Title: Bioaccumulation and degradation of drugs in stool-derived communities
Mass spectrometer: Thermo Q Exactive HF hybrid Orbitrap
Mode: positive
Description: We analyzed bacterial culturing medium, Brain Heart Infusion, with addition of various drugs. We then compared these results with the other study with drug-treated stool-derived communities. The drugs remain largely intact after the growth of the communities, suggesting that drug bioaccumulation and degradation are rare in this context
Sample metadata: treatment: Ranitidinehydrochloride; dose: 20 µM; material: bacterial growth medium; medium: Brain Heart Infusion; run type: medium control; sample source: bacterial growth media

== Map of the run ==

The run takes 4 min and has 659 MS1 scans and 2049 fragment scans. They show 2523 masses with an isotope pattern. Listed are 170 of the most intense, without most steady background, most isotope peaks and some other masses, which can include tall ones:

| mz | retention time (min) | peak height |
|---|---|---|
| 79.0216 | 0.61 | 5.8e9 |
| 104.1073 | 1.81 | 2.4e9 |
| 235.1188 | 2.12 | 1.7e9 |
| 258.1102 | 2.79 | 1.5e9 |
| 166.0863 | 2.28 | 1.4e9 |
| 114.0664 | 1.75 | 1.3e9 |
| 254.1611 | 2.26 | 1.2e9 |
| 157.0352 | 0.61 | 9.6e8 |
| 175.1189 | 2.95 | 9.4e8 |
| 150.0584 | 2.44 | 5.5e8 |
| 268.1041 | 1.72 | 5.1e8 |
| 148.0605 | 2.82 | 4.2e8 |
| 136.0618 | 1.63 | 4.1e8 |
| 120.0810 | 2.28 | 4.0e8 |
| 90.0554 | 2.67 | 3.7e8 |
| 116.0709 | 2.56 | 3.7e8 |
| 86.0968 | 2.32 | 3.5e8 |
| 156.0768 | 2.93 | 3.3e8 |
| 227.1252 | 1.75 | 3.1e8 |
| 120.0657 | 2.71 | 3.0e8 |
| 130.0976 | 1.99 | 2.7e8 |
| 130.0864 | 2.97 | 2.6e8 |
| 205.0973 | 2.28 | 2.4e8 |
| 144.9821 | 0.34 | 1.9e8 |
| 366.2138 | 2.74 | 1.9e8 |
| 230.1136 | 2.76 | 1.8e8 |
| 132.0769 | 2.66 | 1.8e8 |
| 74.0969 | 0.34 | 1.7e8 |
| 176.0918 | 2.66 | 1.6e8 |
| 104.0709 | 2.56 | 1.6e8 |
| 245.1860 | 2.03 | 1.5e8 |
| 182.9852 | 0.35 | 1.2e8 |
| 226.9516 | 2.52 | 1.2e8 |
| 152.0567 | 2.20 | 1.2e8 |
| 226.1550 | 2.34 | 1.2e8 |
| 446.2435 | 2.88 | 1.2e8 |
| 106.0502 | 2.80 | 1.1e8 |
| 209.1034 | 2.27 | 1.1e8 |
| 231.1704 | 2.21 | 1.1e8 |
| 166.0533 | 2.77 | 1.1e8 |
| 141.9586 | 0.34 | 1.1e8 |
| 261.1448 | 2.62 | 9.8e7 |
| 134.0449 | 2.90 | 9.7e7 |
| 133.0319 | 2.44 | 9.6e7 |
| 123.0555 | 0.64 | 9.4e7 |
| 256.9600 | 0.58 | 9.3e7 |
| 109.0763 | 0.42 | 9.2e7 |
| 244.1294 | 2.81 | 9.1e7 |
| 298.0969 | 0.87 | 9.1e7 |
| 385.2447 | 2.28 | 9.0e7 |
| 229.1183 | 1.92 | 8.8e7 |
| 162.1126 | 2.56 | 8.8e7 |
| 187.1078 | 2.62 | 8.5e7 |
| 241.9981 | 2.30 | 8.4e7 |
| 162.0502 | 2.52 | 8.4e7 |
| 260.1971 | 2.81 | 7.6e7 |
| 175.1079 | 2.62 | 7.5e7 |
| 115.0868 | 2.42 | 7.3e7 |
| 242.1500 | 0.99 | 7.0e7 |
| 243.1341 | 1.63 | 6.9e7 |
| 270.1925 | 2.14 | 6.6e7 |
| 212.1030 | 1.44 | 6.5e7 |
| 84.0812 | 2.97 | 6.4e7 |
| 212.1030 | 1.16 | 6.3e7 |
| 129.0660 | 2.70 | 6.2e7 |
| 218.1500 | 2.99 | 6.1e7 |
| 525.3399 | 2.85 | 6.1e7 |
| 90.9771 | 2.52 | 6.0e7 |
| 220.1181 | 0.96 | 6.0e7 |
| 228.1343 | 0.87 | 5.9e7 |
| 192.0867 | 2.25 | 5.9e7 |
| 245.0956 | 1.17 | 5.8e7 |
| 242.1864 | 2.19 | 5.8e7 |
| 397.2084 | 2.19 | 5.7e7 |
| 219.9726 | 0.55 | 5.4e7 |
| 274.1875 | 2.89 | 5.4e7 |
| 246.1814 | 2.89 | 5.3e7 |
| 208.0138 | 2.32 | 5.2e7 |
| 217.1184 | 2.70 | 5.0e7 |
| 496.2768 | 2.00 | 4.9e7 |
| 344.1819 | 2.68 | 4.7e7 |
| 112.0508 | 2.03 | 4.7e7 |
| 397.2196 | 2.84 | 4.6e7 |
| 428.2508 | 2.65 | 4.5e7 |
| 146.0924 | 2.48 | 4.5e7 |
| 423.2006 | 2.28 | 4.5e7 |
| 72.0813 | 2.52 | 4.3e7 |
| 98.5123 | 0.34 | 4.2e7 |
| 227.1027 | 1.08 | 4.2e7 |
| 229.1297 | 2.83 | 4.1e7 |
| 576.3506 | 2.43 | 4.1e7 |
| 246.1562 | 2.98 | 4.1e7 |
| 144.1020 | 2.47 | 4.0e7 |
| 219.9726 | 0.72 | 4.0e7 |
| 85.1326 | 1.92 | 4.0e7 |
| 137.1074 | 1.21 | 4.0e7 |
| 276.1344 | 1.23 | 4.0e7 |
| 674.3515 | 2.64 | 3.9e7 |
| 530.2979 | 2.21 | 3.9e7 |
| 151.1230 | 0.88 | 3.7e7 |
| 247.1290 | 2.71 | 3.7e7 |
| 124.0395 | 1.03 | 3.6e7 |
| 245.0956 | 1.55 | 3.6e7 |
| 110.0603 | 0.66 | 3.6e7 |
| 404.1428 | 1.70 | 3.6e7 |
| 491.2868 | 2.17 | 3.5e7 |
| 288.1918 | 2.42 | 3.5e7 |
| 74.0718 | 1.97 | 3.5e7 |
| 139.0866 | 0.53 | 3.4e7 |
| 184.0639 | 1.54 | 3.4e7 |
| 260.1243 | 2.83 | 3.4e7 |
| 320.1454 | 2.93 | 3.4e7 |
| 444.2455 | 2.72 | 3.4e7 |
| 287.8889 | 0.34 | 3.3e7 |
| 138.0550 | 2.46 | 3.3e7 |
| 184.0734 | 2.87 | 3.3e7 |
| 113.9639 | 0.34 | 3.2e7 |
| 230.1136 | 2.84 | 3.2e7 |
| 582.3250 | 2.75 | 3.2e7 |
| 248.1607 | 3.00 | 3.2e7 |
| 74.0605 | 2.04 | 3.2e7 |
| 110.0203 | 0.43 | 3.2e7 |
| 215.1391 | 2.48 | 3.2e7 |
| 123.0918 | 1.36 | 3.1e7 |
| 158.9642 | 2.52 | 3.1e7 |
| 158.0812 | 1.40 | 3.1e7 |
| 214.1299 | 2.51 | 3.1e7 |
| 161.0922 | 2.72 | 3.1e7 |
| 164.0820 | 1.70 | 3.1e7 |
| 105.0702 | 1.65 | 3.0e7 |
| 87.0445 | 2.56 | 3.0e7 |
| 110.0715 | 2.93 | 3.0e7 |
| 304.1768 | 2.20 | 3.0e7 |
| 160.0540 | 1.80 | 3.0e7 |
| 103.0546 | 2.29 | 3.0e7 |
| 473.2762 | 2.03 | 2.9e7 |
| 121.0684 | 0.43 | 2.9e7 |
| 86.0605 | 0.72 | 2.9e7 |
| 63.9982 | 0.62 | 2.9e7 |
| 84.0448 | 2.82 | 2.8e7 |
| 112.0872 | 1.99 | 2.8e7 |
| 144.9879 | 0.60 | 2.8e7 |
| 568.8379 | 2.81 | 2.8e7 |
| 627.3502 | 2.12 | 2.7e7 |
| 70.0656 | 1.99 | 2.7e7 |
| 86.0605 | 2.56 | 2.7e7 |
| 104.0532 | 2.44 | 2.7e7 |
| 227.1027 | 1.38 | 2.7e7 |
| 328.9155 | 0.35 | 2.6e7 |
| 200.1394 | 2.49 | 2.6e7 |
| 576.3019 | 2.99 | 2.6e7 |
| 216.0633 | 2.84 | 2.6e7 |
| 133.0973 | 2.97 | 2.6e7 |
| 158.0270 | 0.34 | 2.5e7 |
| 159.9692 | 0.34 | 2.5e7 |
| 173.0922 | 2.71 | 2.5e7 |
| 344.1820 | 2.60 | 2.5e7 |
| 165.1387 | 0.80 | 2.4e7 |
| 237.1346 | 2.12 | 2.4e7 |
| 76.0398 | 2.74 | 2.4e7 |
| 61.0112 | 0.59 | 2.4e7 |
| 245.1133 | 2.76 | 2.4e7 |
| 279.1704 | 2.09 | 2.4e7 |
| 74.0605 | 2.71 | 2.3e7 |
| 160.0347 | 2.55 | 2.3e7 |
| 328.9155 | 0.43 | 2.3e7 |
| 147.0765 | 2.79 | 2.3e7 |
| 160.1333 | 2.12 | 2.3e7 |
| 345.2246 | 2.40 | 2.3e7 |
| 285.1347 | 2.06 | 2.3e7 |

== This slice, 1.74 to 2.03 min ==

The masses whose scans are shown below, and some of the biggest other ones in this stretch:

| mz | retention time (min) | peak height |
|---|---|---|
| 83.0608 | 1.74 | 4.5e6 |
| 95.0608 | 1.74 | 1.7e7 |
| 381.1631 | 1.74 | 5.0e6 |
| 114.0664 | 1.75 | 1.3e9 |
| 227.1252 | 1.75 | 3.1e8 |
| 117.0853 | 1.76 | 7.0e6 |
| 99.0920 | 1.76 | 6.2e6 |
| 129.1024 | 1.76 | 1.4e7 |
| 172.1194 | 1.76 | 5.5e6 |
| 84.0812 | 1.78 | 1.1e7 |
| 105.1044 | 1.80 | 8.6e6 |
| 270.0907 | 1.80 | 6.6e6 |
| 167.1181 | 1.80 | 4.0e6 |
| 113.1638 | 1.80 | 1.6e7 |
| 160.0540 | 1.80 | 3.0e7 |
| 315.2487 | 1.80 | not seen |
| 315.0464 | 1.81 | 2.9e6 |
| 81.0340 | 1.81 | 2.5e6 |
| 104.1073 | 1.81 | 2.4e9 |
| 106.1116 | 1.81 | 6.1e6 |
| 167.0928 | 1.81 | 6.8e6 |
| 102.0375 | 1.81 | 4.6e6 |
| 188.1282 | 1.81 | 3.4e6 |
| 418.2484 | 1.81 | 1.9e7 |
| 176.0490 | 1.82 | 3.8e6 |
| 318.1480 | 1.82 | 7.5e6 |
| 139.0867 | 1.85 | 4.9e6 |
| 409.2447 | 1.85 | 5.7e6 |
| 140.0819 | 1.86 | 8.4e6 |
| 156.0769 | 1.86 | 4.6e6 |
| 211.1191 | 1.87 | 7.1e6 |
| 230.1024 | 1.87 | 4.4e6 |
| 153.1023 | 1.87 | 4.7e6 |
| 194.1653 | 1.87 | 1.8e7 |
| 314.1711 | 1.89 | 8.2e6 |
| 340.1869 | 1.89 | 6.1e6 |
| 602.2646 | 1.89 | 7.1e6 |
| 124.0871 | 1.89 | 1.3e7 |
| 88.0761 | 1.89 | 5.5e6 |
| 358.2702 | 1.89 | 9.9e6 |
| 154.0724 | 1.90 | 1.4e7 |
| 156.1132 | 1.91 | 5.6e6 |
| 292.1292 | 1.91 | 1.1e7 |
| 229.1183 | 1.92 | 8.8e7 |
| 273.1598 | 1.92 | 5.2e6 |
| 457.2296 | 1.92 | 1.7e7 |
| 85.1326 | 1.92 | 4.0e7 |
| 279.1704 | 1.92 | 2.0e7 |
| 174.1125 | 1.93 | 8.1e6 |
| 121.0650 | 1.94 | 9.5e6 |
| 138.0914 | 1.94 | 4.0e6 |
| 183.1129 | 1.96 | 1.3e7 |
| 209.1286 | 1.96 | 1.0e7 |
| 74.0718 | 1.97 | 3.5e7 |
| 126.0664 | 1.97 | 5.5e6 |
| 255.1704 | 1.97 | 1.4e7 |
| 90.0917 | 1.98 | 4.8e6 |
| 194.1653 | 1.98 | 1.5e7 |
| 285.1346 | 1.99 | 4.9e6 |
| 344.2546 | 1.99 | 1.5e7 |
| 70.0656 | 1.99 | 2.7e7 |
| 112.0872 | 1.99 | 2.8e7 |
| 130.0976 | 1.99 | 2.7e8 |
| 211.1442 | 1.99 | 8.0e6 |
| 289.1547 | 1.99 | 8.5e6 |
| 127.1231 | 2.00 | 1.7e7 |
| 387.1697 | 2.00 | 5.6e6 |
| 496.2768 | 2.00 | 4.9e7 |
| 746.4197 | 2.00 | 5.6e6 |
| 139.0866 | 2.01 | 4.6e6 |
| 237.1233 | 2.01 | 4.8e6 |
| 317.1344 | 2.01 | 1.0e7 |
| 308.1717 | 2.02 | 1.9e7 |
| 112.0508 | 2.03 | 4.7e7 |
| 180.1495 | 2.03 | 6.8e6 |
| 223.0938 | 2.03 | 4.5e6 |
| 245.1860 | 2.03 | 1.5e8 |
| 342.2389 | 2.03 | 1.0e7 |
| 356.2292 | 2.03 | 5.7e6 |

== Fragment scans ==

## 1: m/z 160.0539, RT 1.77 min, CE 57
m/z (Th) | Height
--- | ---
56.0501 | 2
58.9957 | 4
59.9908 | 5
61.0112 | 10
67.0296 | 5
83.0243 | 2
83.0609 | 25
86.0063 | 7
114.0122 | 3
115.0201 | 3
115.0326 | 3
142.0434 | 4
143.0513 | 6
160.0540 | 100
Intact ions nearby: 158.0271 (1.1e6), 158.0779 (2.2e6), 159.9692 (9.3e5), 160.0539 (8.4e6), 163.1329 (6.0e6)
Likely formula C5H9N3OS ([M+H]+, ion C5H10N3OS+).
Possible structures for C5H9N3OS [M+H]+ (probability):
46% N-(3-methyliminothiomorpholin-2-ylidene)hydroxylamine, CN=C1NCCSC1=NO
54% none of these

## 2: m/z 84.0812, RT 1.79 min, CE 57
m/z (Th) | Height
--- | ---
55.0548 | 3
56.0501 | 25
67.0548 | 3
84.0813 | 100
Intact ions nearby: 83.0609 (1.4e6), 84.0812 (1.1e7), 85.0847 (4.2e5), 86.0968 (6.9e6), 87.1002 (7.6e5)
Composition C5H10N+; not identified further.
Possible structures (probability):
14% Prolinol, OCC1CCCN1 as [M+H-H2O]+
10% piperidin-3-ol, OC1CCCNC1 as [M+H-H2O]+
5% Tetrahydropyridine, C1=CNCCC1 as [M+H]+
71% none of these

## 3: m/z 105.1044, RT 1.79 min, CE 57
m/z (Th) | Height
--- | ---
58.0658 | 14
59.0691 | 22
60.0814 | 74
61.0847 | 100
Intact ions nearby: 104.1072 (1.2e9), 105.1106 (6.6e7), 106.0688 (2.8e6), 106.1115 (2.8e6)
Low-mass fragments fit 60.0814 C3H10N+, 58.0658 C3H8N+. Formula: undetermined. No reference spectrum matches. The spectrum may be mixed.

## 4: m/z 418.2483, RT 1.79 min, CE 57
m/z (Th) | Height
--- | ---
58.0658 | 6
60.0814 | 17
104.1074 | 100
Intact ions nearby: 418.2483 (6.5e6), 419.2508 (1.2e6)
Low-mass fragments fit 104.1074 C5H14NO+, 60.0814 C3H10N+, 58.0658 C3H8N+. Formula candidates: C17H42NO6P2+ 0.10. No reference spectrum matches.

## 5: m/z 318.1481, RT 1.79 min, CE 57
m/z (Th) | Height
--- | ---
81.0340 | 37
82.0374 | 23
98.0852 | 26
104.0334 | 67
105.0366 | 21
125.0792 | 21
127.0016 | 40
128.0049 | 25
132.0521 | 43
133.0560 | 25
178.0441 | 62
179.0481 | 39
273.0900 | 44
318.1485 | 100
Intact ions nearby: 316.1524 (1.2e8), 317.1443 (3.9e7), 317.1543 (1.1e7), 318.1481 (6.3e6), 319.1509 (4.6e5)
Losses from the precursor: C2H7N to 273.0900. Low-mass fragments fit 81.0340 C5H5O+. Formula: undetermined. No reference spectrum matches.

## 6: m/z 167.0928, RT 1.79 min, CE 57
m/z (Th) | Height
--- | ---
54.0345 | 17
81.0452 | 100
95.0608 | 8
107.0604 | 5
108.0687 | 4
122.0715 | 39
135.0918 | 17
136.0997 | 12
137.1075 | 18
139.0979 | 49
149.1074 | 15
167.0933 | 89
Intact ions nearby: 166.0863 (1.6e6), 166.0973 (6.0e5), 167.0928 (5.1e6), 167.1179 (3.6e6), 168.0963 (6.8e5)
Composition C7H11N4O+; not identified further.

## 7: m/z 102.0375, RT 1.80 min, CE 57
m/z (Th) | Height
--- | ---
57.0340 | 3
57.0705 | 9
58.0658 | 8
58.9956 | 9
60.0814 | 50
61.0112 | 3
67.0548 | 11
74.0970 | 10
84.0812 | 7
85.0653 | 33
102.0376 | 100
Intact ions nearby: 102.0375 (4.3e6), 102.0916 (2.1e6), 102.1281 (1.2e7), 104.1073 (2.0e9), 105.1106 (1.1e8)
Formula: undetermined. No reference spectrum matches. The spectrum may be mixed.

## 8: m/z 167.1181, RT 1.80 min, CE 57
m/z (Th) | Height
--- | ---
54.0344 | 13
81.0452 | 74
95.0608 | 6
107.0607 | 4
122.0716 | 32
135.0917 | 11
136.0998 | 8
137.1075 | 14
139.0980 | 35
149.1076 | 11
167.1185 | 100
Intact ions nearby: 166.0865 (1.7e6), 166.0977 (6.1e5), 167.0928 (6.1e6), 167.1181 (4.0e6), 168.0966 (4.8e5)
Likely formula C9H14N2O ([M+H]+, ion C9H15N2O+). The spectrum may be mixed.

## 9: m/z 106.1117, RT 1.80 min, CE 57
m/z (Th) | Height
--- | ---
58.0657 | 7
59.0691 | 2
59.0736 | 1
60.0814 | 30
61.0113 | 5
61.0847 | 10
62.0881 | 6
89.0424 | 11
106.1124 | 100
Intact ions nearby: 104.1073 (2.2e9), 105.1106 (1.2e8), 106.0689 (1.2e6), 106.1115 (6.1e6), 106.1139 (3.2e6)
Low-mass fragments fit 60.0814 C3H10N+. Formula: undetermined. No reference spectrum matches.

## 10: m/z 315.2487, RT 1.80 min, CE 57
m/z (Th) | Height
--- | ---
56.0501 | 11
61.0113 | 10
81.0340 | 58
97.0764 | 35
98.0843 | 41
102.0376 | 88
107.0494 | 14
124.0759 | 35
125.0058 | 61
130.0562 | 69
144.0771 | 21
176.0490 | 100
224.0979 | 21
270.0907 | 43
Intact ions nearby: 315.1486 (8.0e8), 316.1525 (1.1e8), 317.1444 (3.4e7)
Low-mass fragments fit 144.0771 C5H10N3O2+, 107.0494 C7H7O+, 97.0764 C5H9N2+, 81.0340 C5H5O+, 56.0501 C3H6N+. Formula: undetermined. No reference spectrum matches.

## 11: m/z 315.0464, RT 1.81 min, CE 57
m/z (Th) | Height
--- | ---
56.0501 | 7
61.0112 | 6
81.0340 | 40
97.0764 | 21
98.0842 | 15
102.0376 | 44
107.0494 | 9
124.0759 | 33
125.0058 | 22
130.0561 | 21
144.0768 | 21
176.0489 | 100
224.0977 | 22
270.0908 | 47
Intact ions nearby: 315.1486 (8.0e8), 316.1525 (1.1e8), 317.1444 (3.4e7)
Low-mass fragments fit 107.0494 C7H7O+, 97.0764 C5H9N2+, 81.0340 C5H5O+, 56.0501 C3H6N+. Formula: undetermined. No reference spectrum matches. The spectrum may be mixed.

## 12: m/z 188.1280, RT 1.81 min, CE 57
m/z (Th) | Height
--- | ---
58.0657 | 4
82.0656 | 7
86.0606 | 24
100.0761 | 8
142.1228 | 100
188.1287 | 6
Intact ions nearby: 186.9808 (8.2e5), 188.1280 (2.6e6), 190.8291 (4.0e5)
Losses from the precursor: CH2O2 to 142.1228. Likely 4-methyl-2-(2-oxopropylamino)pentanoic acid, CC(=O)CNC(CC(C)C)C(=O)O or a close isomer (C9H17NO3, [M+H]+). Likely class: Carboxylic acids and derivatives.

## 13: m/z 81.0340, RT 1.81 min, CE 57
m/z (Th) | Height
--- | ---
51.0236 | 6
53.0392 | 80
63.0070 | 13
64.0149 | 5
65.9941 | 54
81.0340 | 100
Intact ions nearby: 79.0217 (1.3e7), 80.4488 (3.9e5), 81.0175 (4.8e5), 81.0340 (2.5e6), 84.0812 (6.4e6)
Losses from the precursor: CO to 53.0392. Low-mass fragments fit 53.0392 C4H5+. Formula: undetermined. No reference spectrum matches.

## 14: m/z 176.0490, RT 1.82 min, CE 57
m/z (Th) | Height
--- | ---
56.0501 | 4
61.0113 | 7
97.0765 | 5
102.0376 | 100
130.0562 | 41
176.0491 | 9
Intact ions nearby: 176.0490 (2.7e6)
Formula candidates: C5H10N3O2S+ 0.77. If right, neutral C5H9N3O2S, [M+H]+. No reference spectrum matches.

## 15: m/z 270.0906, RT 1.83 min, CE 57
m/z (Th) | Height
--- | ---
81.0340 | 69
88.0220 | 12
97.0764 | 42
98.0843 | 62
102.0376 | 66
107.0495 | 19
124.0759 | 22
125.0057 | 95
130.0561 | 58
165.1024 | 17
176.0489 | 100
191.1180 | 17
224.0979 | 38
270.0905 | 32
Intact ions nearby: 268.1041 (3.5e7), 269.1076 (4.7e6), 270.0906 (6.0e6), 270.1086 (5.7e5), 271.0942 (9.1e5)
Likely formula C11H15N3O3S ([M+H]+, ion C11H16N3O3S+).

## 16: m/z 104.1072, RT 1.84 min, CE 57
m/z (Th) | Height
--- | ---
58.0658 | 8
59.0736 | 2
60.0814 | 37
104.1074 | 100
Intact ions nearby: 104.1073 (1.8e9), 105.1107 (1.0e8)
Choline, C[N+](C)(C)CCO; C5H14NO, [M]+. No standard was run. Likely class: Organonitrogen compounds.
Possible structures for C5H14NO [M]+ (probability):
93% Choline, C[N+](C)(C)CCO
7% none of these

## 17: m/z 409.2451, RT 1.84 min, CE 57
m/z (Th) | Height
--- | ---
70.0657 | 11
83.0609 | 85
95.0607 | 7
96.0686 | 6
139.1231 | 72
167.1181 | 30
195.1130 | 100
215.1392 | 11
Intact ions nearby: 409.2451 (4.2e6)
Likely formula C20H32N4O5 ([M+H]+, ion C20H33N4O5+). Likely class: Carboxylic acids and derivatives.

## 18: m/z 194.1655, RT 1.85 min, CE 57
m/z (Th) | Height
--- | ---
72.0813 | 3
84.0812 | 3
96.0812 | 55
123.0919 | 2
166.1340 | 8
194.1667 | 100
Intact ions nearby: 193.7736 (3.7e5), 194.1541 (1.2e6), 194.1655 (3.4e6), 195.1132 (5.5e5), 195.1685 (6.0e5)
Composition C11H20N3+; not identified further.

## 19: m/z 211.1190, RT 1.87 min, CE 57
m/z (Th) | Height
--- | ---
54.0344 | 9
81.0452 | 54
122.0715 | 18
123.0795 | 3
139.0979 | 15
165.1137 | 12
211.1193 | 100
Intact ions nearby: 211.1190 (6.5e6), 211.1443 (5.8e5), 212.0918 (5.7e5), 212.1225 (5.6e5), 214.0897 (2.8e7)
Likely formula C9H14N4O2 ([M+H]+, ion C9H15N4O2+). Likely class: Diazines.
Possible structures for C9H14N4O2 [M+H]+ (probability):
19% Cc1ncc(CNC(=O)C(C)O)c(N)n1 (in silico)
81% none of these

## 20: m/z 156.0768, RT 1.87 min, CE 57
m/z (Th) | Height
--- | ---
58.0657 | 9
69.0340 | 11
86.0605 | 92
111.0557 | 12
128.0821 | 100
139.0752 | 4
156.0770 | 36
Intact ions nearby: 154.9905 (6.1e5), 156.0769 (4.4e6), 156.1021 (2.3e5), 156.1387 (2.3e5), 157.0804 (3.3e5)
Composition C6H10N3O2+; not identified further.

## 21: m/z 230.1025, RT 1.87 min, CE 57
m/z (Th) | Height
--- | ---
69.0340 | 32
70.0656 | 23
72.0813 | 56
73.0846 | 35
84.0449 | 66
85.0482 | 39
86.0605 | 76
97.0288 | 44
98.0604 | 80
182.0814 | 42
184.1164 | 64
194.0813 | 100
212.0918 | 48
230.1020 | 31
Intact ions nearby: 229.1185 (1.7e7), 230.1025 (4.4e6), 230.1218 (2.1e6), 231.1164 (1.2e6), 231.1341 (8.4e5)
Composition C10H16NO5+; not identified further.
Possible structures for C10H17NO6 [M+H-H2O]+ (probability):
21% 1-[(2,3,4,5-tetrahydroxyoxan-2-yl)methyl]pyrrolidin-2-one, O=C1CCCN1CC1(O)OCC(O)C(O)C1O
8% O=C1CCCN1CC1(O)OC(CO)C(O)C1O (in silico)
71% none of these

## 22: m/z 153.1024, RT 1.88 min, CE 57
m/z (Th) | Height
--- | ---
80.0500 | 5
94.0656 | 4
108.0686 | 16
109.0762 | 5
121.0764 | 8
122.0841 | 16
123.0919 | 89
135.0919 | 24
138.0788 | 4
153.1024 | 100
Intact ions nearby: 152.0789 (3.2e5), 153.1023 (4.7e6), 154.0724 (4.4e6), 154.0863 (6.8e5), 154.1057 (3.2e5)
Likely formula C8H12N2O ([M+H]+, ion C8H13N2O+). Likely class: Diazines.
Possible structures for C8H12N2O [M+H]+ (probability):
14% 2-(3,6-dimethylpyrazin-2-yl)ethanol, Cc1cnc(C)c(CCO)n1
4% CCc1cncc(CCO)n1 (in silico)
3% Cc1cnc(CCO)c(C)n1 (in silico)
3% CCc1cnc(CCO)cn1 (in silico)
76% none of these

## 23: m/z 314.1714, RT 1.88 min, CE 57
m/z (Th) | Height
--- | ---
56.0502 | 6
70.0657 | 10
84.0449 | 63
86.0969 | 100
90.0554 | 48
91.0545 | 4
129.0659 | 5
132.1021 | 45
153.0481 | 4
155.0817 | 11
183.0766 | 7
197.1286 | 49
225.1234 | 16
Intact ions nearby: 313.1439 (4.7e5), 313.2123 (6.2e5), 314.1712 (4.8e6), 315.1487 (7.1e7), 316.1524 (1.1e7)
Composition C14H24N3O5+; not identified further.

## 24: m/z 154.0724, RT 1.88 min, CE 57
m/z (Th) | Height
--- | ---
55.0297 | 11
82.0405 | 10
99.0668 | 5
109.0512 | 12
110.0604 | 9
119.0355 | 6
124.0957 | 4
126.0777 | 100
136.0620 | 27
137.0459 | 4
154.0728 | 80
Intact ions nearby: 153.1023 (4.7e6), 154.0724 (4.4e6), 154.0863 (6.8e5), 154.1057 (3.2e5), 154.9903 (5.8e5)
C5H7N5O, [M+H]+, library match (level 2). SMILES Nc1ncnc(N)c1NC=O. Belongs to Organoheterocyclic compounds > Diazines.

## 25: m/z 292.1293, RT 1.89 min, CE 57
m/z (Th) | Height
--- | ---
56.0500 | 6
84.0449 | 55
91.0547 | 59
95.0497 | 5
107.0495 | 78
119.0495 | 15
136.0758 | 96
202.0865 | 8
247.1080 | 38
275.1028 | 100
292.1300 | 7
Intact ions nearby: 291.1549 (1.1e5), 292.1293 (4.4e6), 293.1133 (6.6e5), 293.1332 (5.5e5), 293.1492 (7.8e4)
Composition C14H18N3O4+; not identified further. Likely class: Carboxylic acids and derivatives.
Possible structures for C14H17N3O4 [M+H]+ (probability):
12% NC(=O)CCC1NC(=O)C(Cc2ccc(O)cc2)NC1=O (in silico)
88% none of these

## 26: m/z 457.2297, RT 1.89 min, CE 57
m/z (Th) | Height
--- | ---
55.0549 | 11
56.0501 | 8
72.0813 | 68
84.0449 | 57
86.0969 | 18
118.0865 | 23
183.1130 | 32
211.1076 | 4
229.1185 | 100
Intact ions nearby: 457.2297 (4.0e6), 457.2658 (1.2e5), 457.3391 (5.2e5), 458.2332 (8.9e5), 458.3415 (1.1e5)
Composition C20H33N4O8+; not identified further.

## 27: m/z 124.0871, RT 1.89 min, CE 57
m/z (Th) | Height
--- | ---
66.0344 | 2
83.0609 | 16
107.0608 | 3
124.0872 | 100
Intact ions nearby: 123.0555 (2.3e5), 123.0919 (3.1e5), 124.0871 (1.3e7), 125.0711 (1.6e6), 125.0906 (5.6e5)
Composition C6H10N3+; not identified further.

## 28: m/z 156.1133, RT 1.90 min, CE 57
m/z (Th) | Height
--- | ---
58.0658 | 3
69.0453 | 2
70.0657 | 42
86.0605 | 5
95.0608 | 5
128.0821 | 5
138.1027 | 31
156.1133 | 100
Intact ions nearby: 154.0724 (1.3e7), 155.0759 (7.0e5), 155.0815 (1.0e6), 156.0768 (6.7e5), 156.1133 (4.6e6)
Likely formula C7H13N3O ([M+H]+, ion C7H14N3O+).

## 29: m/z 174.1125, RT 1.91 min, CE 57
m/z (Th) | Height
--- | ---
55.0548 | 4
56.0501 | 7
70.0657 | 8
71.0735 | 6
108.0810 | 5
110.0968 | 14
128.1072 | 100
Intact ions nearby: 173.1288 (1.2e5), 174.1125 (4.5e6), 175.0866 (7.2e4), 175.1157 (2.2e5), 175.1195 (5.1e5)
Likely formula C8H15NO3 ([M+H]+, ion C8H16NO3+). Likely class: Carboxylic acids and derivatives.
Possible structures for C8H15NO3 [M+H]+ (probability):
44% 3-methyl-2-(2-oxopropylamino)butanoic acid, CC(=O)CNC(C(=O)O)C(C)C
7% 2,6,6-trimethylmorpholine-3-carboxylic acid, CC1OC(C)(C)CNC1C(=O)O
5% CC(C=O)NC(C(=O)O)C(C)C
44% none of these

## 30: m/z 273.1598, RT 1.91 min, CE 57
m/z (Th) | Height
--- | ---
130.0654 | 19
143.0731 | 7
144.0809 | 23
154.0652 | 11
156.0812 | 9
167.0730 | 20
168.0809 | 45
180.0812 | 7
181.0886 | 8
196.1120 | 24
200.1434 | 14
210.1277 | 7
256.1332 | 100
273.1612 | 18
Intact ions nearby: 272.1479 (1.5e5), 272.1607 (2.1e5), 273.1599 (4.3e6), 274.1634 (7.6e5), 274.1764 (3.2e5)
Level 3: related to the [M+H]+ ion of Spiro[cyclohexane-1,1'-[1H]pyrido[3,4-b]indole], 2',3',4',9'-tetrahydro-, c1ccc2c3c([nH]c2c1)C1(CCCCC1)NCC3, with +O2 (+31.9898 Da). 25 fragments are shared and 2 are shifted. Formula C16H20N2O2, [M+H]+. The link is tentative.

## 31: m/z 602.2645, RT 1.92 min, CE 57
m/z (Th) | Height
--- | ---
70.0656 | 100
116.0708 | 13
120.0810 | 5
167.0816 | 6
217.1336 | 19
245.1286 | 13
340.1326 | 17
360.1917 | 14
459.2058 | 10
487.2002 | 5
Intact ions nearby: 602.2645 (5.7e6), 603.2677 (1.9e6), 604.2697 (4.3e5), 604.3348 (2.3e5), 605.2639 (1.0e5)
Likely formula C29H39N5O7S ([M+H]+, ion C29H40N5O7S+). Likely class: Polypeptides.
Possible structures for C29H39N5O7S [M+H]+ (probability):
21% CSCCC(NC(=O)C1CCC(=O)N1)C(=O)N1CCCC1C(=O)NC(Cc1ccccc1)C(=O)N1CCCC1C(=O)O (in silico)
79% none of these

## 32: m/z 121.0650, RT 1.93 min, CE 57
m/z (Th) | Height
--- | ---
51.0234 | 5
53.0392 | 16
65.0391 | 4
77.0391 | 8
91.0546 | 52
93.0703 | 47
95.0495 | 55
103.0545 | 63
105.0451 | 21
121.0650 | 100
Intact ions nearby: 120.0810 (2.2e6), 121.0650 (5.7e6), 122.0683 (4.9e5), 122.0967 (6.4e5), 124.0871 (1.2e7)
Composition C8H9O+; not identified further.

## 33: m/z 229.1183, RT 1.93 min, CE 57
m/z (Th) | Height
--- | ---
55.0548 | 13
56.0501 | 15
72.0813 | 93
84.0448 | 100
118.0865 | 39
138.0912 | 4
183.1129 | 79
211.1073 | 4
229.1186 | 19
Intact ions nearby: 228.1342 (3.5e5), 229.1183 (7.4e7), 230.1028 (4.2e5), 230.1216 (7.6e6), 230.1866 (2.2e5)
Composition C10H17N2O4+; not identified further. Likely class: Carboxylic acids and derivatives.

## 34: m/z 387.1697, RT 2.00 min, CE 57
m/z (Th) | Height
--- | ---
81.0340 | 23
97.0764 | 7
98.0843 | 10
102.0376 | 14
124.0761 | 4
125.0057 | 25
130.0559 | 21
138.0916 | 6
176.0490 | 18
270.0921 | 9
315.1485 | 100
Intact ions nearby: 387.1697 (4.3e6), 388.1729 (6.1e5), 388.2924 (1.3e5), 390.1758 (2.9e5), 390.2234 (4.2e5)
Low-mass fragments fit 138.0916 C8H12NO+, 97.0764 C5H9N2+, 81.0340 C5H5O+. Formula: undetermined. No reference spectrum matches.

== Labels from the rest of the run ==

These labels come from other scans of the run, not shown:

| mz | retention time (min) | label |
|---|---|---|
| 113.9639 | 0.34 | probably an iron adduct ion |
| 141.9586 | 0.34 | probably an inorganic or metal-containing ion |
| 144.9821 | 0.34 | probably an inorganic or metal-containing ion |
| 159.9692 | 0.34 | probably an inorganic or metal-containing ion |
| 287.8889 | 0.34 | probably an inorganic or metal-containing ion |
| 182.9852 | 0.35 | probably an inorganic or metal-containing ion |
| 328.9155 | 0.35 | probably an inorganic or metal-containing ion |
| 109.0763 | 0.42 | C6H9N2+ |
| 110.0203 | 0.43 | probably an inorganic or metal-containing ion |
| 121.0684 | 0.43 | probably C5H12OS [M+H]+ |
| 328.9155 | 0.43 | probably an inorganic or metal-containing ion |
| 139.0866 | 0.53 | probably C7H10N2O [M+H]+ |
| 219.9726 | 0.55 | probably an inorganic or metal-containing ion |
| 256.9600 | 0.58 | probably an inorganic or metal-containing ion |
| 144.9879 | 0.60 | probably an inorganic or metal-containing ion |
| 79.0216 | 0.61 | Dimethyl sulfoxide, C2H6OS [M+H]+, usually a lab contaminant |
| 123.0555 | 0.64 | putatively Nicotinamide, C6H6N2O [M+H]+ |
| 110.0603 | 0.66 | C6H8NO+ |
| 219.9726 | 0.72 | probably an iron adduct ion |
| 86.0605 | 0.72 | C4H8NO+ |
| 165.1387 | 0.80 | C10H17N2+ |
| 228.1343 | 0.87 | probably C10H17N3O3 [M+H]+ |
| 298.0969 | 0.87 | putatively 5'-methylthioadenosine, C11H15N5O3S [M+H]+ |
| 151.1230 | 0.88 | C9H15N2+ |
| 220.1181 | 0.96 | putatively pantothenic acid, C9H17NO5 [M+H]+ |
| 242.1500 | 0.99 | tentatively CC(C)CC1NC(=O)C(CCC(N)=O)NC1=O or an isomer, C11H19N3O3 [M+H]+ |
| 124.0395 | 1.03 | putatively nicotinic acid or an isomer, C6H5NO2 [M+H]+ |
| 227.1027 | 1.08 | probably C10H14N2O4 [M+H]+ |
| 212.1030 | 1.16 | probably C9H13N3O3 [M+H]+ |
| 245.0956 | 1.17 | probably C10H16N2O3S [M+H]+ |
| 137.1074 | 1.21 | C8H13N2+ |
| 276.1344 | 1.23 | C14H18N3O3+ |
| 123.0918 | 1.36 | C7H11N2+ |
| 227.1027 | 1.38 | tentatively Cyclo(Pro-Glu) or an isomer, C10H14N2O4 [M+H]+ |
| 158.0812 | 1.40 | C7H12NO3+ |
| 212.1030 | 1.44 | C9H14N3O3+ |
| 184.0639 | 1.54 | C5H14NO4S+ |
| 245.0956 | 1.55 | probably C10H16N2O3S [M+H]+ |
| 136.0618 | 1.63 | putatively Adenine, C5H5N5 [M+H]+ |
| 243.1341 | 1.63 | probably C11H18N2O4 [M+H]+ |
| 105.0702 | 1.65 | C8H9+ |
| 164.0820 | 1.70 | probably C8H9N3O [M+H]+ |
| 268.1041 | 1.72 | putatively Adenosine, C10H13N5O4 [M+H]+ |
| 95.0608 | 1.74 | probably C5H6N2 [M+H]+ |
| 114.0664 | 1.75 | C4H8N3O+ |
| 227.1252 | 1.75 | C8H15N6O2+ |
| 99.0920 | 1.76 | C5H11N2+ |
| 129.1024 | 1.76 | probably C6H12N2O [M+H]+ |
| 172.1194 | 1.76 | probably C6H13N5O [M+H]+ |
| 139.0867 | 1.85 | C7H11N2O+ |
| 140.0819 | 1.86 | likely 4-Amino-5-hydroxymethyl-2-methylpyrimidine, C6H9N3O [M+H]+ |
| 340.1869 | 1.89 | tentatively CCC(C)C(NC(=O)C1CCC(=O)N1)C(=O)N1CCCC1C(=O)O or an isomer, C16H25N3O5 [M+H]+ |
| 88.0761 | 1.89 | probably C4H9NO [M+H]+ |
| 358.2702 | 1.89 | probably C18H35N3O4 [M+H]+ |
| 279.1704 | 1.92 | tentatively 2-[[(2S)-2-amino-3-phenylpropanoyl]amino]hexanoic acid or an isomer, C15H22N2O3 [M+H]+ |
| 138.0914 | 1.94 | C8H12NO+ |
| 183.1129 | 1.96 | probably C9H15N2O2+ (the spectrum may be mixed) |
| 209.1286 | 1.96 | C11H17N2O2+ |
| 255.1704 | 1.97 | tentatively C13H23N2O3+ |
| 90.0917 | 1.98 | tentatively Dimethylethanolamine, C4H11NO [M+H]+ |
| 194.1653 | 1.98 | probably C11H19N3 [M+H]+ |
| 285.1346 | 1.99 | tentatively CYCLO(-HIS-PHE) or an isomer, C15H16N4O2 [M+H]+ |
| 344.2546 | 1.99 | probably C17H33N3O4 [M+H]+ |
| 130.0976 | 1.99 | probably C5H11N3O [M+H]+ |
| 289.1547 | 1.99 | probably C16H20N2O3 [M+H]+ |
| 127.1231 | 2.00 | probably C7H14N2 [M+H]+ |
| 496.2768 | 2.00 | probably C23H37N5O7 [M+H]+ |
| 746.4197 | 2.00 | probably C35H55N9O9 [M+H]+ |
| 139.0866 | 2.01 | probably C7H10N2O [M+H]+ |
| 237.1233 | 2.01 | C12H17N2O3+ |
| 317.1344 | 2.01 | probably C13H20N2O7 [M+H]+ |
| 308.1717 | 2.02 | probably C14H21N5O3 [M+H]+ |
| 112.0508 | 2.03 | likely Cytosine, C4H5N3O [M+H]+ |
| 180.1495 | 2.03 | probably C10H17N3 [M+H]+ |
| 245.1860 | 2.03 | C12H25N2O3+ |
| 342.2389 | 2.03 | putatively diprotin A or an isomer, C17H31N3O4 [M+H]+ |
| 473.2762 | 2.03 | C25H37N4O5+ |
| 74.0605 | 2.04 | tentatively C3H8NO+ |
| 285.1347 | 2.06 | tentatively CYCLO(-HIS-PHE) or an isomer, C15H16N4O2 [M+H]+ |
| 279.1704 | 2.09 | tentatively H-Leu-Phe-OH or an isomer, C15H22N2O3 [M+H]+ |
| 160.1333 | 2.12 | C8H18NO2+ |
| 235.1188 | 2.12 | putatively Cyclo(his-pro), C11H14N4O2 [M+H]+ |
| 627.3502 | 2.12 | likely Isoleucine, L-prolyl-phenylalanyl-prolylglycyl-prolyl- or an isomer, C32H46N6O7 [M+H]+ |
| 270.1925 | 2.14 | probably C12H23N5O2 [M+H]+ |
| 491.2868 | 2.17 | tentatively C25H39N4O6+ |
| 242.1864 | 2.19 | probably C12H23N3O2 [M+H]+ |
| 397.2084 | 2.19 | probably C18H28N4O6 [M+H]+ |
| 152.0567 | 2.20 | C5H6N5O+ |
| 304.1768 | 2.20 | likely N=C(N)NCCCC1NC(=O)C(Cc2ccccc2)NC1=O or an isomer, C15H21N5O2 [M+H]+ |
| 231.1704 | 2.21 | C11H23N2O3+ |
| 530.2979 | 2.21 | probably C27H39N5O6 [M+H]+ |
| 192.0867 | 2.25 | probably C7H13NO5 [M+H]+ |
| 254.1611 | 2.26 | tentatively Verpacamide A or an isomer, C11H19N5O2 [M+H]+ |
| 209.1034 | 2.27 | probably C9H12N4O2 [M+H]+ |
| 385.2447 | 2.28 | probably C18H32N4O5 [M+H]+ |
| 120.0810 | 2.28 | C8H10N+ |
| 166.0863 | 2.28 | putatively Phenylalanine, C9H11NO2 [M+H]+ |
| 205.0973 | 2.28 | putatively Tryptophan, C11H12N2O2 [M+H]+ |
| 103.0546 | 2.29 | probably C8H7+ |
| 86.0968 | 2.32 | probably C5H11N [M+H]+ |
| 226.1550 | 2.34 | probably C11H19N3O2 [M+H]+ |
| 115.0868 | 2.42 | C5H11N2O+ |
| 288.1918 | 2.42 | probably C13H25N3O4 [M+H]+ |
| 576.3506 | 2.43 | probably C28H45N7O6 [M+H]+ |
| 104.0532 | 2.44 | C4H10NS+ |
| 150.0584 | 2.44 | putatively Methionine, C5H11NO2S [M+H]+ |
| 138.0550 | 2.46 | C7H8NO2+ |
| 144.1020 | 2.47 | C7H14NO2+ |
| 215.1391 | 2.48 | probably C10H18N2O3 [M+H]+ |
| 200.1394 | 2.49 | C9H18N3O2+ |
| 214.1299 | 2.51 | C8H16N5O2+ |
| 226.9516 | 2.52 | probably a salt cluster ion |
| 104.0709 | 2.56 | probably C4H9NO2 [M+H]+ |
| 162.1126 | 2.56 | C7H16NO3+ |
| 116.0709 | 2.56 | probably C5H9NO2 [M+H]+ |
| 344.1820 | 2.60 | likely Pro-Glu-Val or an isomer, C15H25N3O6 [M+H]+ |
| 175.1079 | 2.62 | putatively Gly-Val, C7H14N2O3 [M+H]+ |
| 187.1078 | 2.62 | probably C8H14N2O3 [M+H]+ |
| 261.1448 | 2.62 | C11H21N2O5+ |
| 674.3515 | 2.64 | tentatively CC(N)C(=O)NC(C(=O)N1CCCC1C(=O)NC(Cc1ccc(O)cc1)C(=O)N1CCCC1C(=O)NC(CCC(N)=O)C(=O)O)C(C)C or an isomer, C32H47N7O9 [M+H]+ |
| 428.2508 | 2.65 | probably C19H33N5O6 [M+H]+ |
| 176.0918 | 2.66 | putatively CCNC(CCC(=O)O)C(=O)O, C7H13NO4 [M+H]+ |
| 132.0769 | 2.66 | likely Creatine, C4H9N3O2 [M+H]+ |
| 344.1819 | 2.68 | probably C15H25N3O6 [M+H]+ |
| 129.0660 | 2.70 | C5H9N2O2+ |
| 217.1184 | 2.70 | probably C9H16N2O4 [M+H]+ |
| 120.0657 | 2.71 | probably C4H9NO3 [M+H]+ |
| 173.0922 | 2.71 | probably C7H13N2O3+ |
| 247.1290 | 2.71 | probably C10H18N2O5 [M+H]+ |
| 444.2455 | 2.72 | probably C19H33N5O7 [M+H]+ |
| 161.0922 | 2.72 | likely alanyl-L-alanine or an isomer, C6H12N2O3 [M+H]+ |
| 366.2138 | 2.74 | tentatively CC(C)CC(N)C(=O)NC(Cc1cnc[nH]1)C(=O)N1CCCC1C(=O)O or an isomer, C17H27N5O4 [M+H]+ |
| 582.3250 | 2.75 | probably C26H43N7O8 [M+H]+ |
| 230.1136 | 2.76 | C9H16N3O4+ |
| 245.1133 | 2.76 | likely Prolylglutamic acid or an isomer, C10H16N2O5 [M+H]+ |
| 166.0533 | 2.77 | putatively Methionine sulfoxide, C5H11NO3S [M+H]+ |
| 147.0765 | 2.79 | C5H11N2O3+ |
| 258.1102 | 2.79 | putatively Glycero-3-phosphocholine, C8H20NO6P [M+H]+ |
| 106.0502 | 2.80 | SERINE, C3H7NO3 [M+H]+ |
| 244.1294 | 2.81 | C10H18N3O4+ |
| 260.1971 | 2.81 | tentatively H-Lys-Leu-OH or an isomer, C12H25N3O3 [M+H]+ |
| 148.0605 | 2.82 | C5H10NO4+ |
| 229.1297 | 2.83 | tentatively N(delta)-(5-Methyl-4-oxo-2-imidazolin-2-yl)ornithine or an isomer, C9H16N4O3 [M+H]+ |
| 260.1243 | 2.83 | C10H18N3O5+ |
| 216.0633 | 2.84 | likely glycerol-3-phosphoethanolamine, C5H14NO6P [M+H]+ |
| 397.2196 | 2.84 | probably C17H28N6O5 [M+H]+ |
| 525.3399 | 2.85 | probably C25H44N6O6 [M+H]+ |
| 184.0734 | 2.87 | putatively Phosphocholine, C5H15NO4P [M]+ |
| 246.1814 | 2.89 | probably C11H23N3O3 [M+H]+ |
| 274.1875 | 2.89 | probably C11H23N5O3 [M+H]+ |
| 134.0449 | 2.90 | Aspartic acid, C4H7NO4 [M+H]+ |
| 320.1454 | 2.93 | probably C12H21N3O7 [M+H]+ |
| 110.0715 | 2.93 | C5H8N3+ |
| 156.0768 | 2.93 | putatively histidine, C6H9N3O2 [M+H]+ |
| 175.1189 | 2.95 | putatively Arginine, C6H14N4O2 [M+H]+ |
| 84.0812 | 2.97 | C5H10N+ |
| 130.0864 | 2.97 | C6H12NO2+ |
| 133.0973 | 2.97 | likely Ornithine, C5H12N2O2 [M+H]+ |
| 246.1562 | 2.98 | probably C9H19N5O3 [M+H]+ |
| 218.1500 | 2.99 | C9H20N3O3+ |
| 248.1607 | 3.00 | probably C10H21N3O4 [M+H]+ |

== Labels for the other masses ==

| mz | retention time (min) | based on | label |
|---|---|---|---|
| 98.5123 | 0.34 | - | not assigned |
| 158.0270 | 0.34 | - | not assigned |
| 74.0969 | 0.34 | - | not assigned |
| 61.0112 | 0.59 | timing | probably [M+H-H2O]+ of the molecule that gives 79.0216 (Dimethyl sulfoxide), usually a lab contaminant |
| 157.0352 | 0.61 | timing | probably [2M+H]+ of the molecule that gives 79.0216 (Dimethyl sulfoxide), usually a lab contaminant |
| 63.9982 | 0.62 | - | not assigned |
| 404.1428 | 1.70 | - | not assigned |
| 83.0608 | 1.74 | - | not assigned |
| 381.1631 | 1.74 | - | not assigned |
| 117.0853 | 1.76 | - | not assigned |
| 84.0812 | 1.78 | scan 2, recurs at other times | C5H10N+ (perhaps background, or a peak's tail) |
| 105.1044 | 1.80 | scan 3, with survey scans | probably an isotope peak of 104.1073 |
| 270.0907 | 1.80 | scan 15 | probably C11H15N3O3S [M+H]+ |
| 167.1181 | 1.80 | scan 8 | probably C9H14N2O [M+H]+ (the spectrum may be mixed) |
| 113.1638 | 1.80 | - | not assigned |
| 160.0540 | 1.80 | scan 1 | probably C5H9N3OS [M+H]+ |
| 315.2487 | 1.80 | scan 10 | not assigned |
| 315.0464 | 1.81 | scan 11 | not assigned |
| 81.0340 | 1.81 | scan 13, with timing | probably an in-source fragment of the molecule that gives 270.0907 (C11H15N3O3S) |
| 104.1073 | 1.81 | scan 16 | Choline, C5H14NO [M]+ |
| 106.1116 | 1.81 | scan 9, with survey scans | probably an isotope peak of 104.1073 |
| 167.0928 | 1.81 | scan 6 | C7H11N4O+ |
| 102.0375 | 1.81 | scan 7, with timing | probably an in-source fragment of the molecule that gives 270.0907 (C11H15N3O3S) |
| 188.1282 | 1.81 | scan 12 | likely 4-methyl-2-(2-oxopropylamino)pentanoic acid or an isomer, C9H17NO3 [M+H]+ |
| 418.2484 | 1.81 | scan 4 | not assigned |
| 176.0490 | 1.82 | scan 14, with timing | probably an in-source fragment of the molecule that gives 270.0907 (C11H15N3O3S) |
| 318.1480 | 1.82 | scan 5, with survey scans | probably an isotope peak of 315.1485 |
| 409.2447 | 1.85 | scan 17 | probably C20H32N4O5 [M+H]+ |
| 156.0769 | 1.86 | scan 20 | C6H10N3O2+ |
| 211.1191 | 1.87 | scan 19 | probably C9H14N4O2 [M+H]+ |
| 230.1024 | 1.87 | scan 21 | C10H16NO5+ |
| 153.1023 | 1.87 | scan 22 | probably C8H12N2O [M+H]+ |
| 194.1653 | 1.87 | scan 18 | C11H20N3+ |
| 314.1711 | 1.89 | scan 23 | C14H24N3O5+ |
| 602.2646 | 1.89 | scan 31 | probably C29H39N5O7S [M+H]+ |
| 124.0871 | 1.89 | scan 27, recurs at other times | C6H10N3+ (perhaps background, or a peak's tail) |
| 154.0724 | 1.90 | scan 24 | putatively Nc1ncnc(N)c1NC=O, C5H7N5O [M+H]+ |
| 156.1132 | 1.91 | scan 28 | probably C7H13N3O [M+H]+ |
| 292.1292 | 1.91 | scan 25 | C14H18N3O4+ |
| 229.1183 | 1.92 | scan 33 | C10H17N2O4+ |
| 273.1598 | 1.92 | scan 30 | probably C16H20N2O2 [M+H]+ |
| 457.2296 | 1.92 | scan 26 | C20H33N4O8+ |
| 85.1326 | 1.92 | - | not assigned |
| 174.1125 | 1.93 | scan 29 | probably C8H15NO3 [M+H]+ |
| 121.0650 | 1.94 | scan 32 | C8H9O+ |
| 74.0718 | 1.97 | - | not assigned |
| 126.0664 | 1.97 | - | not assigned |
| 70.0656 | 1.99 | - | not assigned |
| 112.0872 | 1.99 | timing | probably [M+H-H2O]+ of the molecule that gives 130.0976 (C5H11N3O) |
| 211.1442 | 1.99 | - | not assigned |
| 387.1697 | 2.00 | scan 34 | not assigned |
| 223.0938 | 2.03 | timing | probably [2M+H]+ of the molecule that gives 112.0508 (likely Cytosine) |
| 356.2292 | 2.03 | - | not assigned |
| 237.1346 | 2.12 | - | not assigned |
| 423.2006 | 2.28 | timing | probably [M+K]+ of the molecule that gives 385.2447 (C18H32N4O5) |
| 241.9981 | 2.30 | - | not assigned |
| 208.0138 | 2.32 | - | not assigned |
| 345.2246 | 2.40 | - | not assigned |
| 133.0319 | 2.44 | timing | probably [M+H-NH3]+ of the molecule that gives 150.0584 (putatively Methionine) |
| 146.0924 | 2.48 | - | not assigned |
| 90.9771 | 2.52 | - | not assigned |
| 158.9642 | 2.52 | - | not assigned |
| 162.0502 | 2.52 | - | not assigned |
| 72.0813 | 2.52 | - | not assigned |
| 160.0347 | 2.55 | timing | probably [M+2Na-H]+ of the molecule that gives 116.0709 (C5H9NO2) |
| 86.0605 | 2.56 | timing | probably [M+H-H2O]+ of the molecule that gives 104.0709 (C4H9NO2) |
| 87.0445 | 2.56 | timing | probably [M+H-NH3]+ of the molecule that gives 104.0709 (C4H9NO2) |
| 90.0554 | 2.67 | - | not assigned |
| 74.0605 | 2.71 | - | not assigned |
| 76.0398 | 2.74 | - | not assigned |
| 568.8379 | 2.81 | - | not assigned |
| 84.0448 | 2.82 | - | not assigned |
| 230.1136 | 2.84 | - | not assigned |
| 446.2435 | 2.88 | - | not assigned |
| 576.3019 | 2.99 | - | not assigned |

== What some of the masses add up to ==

- At 0.61 min, 3 masses probably come from one molecule, Dimethyl sulfoxide (C2H6OS), usually a lab contaminant: 79.0216 [M+H]+, 61.0112 [M+H-H2O]+ and 157.0352 [2M+H]+.
- At 1.80 min, 4 masses probably come from one molecule, C11H15N3O3S: 270.0907 [M+H]+, 81.0340 fragment, 102.0375 fragment and 176.0490 fragment.
- At 1.99 min, 2 masses probably come from one molecule, C5H11N3O: 130.0976 [M+H]+ and 112.0872 [M+H-H2O]+.
- At 2.03 min, 2 masses probably come from one molecule, likely Cytosine (C4H5N3O): 112.0508 [M+H]+ and 223.0938 [2M+H]+.
- At 2.28 min, 2 masses probably come from one molecule, C18H32N4O5: 385.2447 [M+H]+ and 423.2006 [M+K]+.
- At 2.44 min, 2 masses probably come from one molecule, putatively Methionine (C5H11NO2S): 150.0584 [M+H]+ and 133.0319 [M+H-NH3]+.
- At 2.56 min, 3 masses probably come from one molecule, C4H9NO2: 104.0709 [M+H]+, 86.0605 [M+H-H2O]+ and 87.0445 [M+H-NH3]+.
- At 2.56 min, 2 masses probably come from one molecule, C5H9NO2: 116.0709 [M+H]+ and 160.0347 [M+2Na-H]+.